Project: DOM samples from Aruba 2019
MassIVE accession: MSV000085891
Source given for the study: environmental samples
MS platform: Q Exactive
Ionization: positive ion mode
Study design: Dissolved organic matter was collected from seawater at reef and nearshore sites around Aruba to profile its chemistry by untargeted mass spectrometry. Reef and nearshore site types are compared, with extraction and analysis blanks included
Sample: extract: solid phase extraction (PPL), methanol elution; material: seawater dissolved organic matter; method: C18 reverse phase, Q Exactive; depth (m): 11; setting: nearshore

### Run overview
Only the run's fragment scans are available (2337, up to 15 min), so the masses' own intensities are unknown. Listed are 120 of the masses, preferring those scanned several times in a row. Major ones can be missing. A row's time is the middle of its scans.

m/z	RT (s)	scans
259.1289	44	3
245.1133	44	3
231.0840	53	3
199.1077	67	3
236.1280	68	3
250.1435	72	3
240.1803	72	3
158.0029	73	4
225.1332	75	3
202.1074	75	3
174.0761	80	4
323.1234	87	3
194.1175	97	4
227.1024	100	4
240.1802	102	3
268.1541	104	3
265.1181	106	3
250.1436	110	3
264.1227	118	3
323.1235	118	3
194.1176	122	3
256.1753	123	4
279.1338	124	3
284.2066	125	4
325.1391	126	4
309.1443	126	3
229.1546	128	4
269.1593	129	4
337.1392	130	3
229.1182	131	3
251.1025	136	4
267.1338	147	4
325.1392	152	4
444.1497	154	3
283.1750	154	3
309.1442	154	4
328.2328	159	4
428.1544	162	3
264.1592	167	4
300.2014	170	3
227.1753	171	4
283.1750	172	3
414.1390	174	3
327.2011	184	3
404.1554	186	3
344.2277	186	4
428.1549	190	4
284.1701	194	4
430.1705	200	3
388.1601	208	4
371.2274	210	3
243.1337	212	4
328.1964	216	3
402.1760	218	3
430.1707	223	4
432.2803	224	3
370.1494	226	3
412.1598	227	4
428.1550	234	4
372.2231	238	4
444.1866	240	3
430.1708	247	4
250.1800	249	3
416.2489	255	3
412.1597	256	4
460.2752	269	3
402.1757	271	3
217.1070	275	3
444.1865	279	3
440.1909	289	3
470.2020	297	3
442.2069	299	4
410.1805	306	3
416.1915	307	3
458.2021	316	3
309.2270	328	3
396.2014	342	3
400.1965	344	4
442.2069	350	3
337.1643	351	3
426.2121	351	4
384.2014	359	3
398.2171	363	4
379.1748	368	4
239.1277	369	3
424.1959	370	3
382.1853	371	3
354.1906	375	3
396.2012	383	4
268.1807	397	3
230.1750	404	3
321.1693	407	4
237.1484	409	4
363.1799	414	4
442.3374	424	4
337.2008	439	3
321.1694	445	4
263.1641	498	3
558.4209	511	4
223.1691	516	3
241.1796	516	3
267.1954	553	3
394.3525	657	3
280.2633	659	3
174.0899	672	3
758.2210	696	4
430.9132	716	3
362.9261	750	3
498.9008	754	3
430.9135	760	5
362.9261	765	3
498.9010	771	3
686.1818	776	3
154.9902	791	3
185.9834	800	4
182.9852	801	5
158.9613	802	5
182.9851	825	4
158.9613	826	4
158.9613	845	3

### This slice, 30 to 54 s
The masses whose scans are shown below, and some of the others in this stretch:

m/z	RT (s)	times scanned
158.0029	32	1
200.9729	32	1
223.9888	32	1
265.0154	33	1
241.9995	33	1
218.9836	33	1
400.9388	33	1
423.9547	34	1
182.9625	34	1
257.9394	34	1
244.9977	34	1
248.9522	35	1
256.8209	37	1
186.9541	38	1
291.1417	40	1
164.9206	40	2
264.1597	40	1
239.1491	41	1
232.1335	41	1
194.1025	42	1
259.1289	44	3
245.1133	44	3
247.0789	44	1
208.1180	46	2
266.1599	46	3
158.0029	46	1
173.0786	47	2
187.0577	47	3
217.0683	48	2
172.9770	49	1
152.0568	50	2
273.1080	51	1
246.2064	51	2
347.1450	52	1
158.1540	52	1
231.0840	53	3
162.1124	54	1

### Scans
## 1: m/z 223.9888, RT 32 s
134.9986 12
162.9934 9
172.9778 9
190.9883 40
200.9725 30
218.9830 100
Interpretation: Reads as metal adduct ion.

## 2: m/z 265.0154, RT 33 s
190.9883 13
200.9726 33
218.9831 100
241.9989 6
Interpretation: Reads as metal adduct ion.

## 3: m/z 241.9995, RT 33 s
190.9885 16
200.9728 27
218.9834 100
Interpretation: Reads as inorganic or metal-containing ion.

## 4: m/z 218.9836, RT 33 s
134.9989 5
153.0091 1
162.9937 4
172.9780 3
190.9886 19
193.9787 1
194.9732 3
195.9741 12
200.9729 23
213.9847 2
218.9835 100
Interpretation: Reads as inorganic or metal-containing ion.

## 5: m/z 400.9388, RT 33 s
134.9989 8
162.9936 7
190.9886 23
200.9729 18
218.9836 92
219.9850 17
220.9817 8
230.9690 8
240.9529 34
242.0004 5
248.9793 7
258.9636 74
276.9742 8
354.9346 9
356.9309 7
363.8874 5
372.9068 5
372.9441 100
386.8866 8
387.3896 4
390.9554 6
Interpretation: Reads as inorganic or metal-containing ion.

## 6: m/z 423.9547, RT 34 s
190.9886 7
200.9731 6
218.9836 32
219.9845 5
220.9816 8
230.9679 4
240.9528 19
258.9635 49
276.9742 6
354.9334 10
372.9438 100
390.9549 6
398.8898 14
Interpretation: Reads as inorganic or metal-containing ion.

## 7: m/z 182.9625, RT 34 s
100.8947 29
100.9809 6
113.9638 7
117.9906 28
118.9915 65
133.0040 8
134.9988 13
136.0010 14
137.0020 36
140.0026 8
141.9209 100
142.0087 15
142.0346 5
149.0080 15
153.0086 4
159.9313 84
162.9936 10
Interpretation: Reads as inorganic or metal-containing ion. This scan alone may not settle the call.

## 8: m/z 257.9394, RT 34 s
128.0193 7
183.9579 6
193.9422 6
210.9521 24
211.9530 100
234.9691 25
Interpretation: Reads as inorganic or metal-containing ion.

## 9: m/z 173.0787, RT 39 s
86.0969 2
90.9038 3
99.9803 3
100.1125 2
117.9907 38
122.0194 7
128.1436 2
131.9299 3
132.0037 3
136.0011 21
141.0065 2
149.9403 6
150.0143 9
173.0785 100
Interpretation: Ion formula probably C6H14NaO4+. The call may need more than this one scan.

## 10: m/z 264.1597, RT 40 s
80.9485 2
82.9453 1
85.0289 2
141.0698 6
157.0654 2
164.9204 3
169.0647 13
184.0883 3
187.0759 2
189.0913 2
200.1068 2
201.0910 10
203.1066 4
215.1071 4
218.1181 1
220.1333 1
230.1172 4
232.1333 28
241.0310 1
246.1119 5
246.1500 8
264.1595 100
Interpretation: The ion is C15H22NO3+.
Fragment ions:
85.0289 C4H5O2+
141.0698 C11H9+
169.0647 C12H9O+
184.0883 C13H12O+•
187.0759 C12H11O2+
189.0913 C12H13O2+ (C3H9NO lost)
200.1068 C13H14NO+
201.0910 C13H13O2+
203.1066 C13H15O2+ (C2H7NO lost)
215.1071 C14H15O2+
218.1181 C13H16NO2+ (C2H6O lost)
220.1333 C13H18NO2+ (C2H4O lost)
230.1172 C14H16NO2+
232.1333 C14H18NO2+ (CH4O lost)
246.1500 C15H20NO2+ (H2O lost)
264.1595 C15H22NO3+ (precursor)

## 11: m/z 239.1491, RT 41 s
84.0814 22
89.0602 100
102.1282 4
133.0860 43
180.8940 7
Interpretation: Small ions: 133.0860 C6H13O3+, 89.0602 C4H9O2+, 84.0814 C5H10N+.

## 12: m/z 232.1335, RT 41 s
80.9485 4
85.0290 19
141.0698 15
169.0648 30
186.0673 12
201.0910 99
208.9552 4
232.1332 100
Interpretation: The ion is C14H18NO2+.
Fragment ions:
85.0290 C4H5O2+
141.0698 C11H9+ (C3H9NO2 lost)
169.0648 C12H9O+
186.0673 C12H10O2+•
201.0910 C13H13O2+ (CH5N lost)
232.1332 C14H18NO2+ (precursor)

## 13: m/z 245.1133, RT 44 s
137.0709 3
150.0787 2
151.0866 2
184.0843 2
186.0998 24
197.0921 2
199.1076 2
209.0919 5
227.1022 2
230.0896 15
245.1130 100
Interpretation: [M+H]+ of C10H16N2O5, probably Palythine, COC1=C(NCC(=O)O)CC(O)(CO)CC1=N. Likely class: Carboxylic acids and derivatives.
Fragment ions:
137.0709 C7H9N2O+
151.0866 C8H11N2O+ (C2H6O4 lost)
197.0921 C9H13N2O3+ (CH4O2 lost)
199.1076 C9H15N2O3+ (CH2O2 lost)
209.0919 C10H13N2O3+ (2 H2O lost)
227.1022 C10H15N2O4+ (H2O lost)
230.0896 C9H14N2O5+•
245.1130 C10H17N2O5+ (precursor)
Candidates for C10H16N2O5 [M+H]+, with the chance of each:
Palythine, COC1=C(NCC(=O)O)CC(O)(CO)CC1=N (79%)
none of these (21%)

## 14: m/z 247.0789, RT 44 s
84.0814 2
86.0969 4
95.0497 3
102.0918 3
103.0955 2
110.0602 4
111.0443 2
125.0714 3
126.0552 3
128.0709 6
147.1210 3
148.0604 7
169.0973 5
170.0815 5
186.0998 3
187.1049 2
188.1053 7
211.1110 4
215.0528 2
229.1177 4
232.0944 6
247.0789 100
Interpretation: Mass differences fit CH4O to 215.0528. Small ions: 170.0815 C8H12NO3+, 128.0709 C6H10NO2+, 126.0552 C6H8NO2+, 125.0714 C6H9N2O+, 111.0443 C6H7O2+, 110.0602 C6H8NO+, 95.0497 C6H7O+.

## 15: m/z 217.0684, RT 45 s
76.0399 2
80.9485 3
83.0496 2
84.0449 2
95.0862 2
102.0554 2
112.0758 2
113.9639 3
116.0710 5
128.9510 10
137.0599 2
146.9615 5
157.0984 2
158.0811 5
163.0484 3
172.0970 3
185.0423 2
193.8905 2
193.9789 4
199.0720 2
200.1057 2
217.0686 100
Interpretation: Mass differences fit CH4O to 185.0423. Small ions: 112.0758 C6H10NO+, 84.0449 C4H6NO+.

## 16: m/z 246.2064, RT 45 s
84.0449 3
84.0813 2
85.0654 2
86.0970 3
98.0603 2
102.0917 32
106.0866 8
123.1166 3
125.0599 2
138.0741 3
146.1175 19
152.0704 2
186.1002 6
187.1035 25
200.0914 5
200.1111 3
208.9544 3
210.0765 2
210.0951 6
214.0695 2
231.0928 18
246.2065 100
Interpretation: Ion formula probably C13H28NO3+.

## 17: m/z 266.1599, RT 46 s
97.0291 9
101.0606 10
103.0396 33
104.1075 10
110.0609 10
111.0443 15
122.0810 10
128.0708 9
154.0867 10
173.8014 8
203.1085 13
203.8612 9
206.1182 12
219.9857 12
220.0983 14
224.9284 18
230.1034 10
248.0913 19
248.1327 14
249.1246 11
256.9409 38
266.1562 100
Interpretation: Ion formula probably C11H24NO6+. The call may need more than this one scan.

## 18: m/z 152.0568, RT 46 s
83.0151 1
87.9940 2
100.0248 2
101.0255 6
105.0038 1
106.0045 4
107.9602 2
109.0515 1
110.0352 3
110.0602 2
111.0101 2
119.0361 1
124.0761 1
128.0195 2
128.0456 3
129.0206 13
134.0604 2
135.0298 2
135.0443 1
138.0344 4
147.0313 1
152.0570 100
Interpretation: The ion is C5H6N5O+. This scan alone may not settle the call.

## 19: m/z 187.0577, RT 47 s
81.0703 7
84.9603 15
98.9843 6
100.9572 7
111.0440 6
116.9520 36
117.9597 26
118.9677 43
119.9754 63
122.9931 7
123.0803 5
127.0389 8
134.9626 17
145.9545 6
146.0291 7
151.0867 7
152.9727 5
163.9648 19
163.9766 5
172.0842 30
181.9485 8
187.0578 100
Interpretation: Ion formula probably C6H12NaO5+. The call may need more than this one scan. Some main peaks are unassigned, so the spectrum may be mixed.

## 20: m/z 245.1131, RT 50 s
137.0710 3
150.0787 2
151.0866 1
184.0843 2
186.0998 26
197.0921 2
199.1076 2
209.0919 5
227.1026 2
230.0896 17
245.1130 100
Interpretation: [M+H]+ of C10H16N2O5, probably Palythine, COC1=C(NCC(=O)O)CC(O)(CO)CC1=N. Likely class: Carboxylic acids and derivatives.
Fragment ions:
137.0710 C7H9N2O+
151.0866 C8H11N2O+ (C2H6O4 lost)
197.0921 C9H13N2O3+ (CH4O2 lost)
199.1076 C9H15N2O3+ (CH2O2 lost)
209.0919 C10H13N2O3+ (2 H2O lost)
227.1026 C10H15N2O4+ (H2O lost)
230.0896 C9H14N2O5+•
245.1130 C10H17N2O5+ (precursor)
Candidates for C10H16N2O5 [M+H]+, with the chance of each:
Palythine, COC1=C(NCC(=O)O)CC(O)(CO)CC1=N (79%)
none of these (21%)

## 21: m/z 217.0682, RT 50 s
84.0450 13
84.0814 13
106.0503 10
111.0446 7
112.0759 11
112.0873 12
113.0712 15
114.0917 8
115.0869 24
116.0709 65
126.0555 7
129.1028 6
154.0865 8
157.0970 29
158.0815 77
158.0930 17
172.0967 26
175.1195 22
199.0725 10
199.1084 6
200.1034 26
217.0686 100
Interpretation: Small ions: 126.0555 C6H8NO2+, 113.0712 C5H9N2O+, 112.0759 C6H10NO+.

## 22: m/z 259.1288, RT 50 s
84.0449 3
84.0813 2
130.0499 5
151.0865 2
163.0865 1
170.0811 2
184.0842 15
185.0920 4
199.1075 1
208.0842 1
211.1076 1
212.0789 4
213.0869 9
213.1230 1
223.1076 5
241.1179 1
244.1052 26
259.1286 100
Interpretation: Likely formula C11H18N2O5 ([M+H]+, ion C11H19N2O5+).
Fragment ions:
84.0449 C4H6NO+
84.0813 C5H10N+
130.0499 C5H8NO3+
151.0865 C8H11N2O+
163.0865 C9H11N2O+
170.0811 C8H12NO3+ (C3H7NO2 lost)
184.0842 C8H12N2O3+•
185.0920 C8H13N2O3+ (C3H6O2 lost)
199.1075 C9H15N2O3+ (C2H4O2 lost)
211.1076 C10H15N2O3+ (CH4O2 lost)
212.0789 C9H12N2O4+•
213.0869 C9H13N2O4+ (C2H6O lost)
213.1230 C10H17N2O3+ (CH2O2 lost)
223.1076 C11H15N2O3+ (2 H2O lost)
241.1179 C11H17N2O4+ (H2O lost)
244.1052 C10H16N2O5+•
259.1286 C11H19N2O5+ (precursor)
Candidates for C11H18N2O5 [M+H]+, with the chance of each:
aplysiapalythine C, CN=C1CC(O)(CO)CC(NCC(=O)O)=C1OC (29%)
COC1=C(NC=C(O)CO)CC(O)(CO)CC1=N (in silico) (6%)
none of these (65%)

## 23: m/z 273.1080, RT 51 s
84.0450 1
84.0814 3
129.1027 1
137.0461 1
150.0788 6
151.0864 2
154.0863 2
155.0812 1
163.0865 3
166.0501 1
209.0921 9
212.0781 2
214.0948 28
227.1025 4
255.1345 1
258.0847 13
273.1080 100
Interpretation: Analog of palythine (COC1C(=N)CC(O)(CO)CC1=NCC(=O)O); mass difference +27.9949, +CO. (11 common, 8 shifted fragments) That gives C11H16N2O6 ([M+H]+). The scaffold is a hypothesis.
Fragment ions:
150.0788 C8H10N2O+•
151.0864 C8H11N2O+
155.0812 C7H11N2O2+
163.0865 C9H11N2O+
166.0501 C8H8NO3+
209.0921 C10H13N2O3+ (CH2O2 + H2O lost)
214.0948 C9H14N2O4+•
227.1025 C10H15N2O4+ (CH2O2 lost)
258.0847 C10H14N2O6+•
273.1080 C11H17N2O6+ (precursor)

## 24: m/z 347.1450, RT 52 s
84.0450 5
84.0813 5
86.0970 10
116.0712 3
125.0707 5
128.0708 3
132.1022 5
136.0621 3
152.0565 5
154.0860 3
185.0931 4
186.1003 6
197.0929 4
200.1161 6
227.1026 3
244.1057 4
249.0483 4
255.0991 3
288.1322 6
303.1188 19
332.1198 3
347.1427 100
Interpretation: Mass differences fit C6H10O5 to 185.0931. Small ions: 154.0860 C8H12NO2+, 136.0621 C5H6N5+, 132.1022 C6H14NO2+, 128.0708 C6H10NO2+, 125.0707 C6H9N2O+, 116.0712 C5H10NO2+, 86.0970 C5H12N+, 84.0813 C5H10N+. Formula candidates: C14H23N2O8+ 0.42. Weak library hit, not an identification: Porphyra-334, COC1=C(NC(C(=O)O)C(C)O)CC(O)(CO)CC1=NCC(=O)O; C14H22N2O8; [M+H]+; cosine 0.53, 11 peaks.

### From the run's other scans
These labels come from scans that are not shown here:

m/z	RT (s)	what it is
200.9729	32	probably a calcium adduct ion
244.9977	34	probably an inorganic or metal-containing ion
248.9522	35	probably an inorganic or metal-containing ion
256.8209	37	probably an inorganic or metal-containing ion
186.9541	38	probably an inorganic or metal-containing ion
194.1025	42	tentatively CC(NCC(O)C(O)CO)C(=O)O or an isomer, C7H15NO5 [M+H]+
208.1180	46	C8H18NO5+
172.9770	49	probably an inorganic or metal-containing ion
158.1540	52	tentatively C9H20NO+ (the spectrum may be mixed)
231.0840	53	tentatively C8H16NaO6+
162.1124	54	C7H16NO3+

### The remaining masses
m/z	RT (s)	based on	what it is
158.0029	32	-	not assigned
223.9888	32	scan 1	probably a metal adduct ion
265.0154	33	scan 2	probably a metal adduct ion
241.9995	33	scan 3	probably an inorganic or metal-containing ion
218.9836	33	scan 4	probably an inorganic or metal-containing ion
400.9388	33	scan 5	probably an inorganic or metal-containing ion
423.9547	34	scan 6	probably an inorganic or metal-containing ion
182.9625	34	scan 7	probably an inorganic or metal-containing ion
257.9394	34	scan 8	probably an inorganic or metal-containing ion
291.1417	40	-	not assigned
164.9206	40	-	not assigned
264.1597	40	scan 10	C15H22NO3+
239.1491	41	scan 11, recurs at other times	not assigned (perhaps background, or a peak's tail)
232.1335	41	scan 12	C14H18NO2+
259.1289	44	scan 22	probably C11H18N2O5 [M+H]+
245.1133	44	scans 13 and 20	likely Palythine, C10H16N2O5 [M+H]+
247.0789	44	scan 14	not assigned
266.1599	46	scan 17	tentatively C11H24NO6+
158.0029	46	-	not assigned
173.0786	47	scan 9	tentatively C6H14NaO4+
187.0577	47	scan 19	tentatively C6H12NaO5+ (the spectrum may be mixed)
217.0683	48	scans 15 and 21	not assigned
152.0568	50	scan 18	probably C5H6N5O+
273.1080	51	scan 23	probably C11H16N2O6 [M+H]+
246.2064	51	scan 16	tentatively C13H28NO3+
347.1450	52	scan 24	not assigned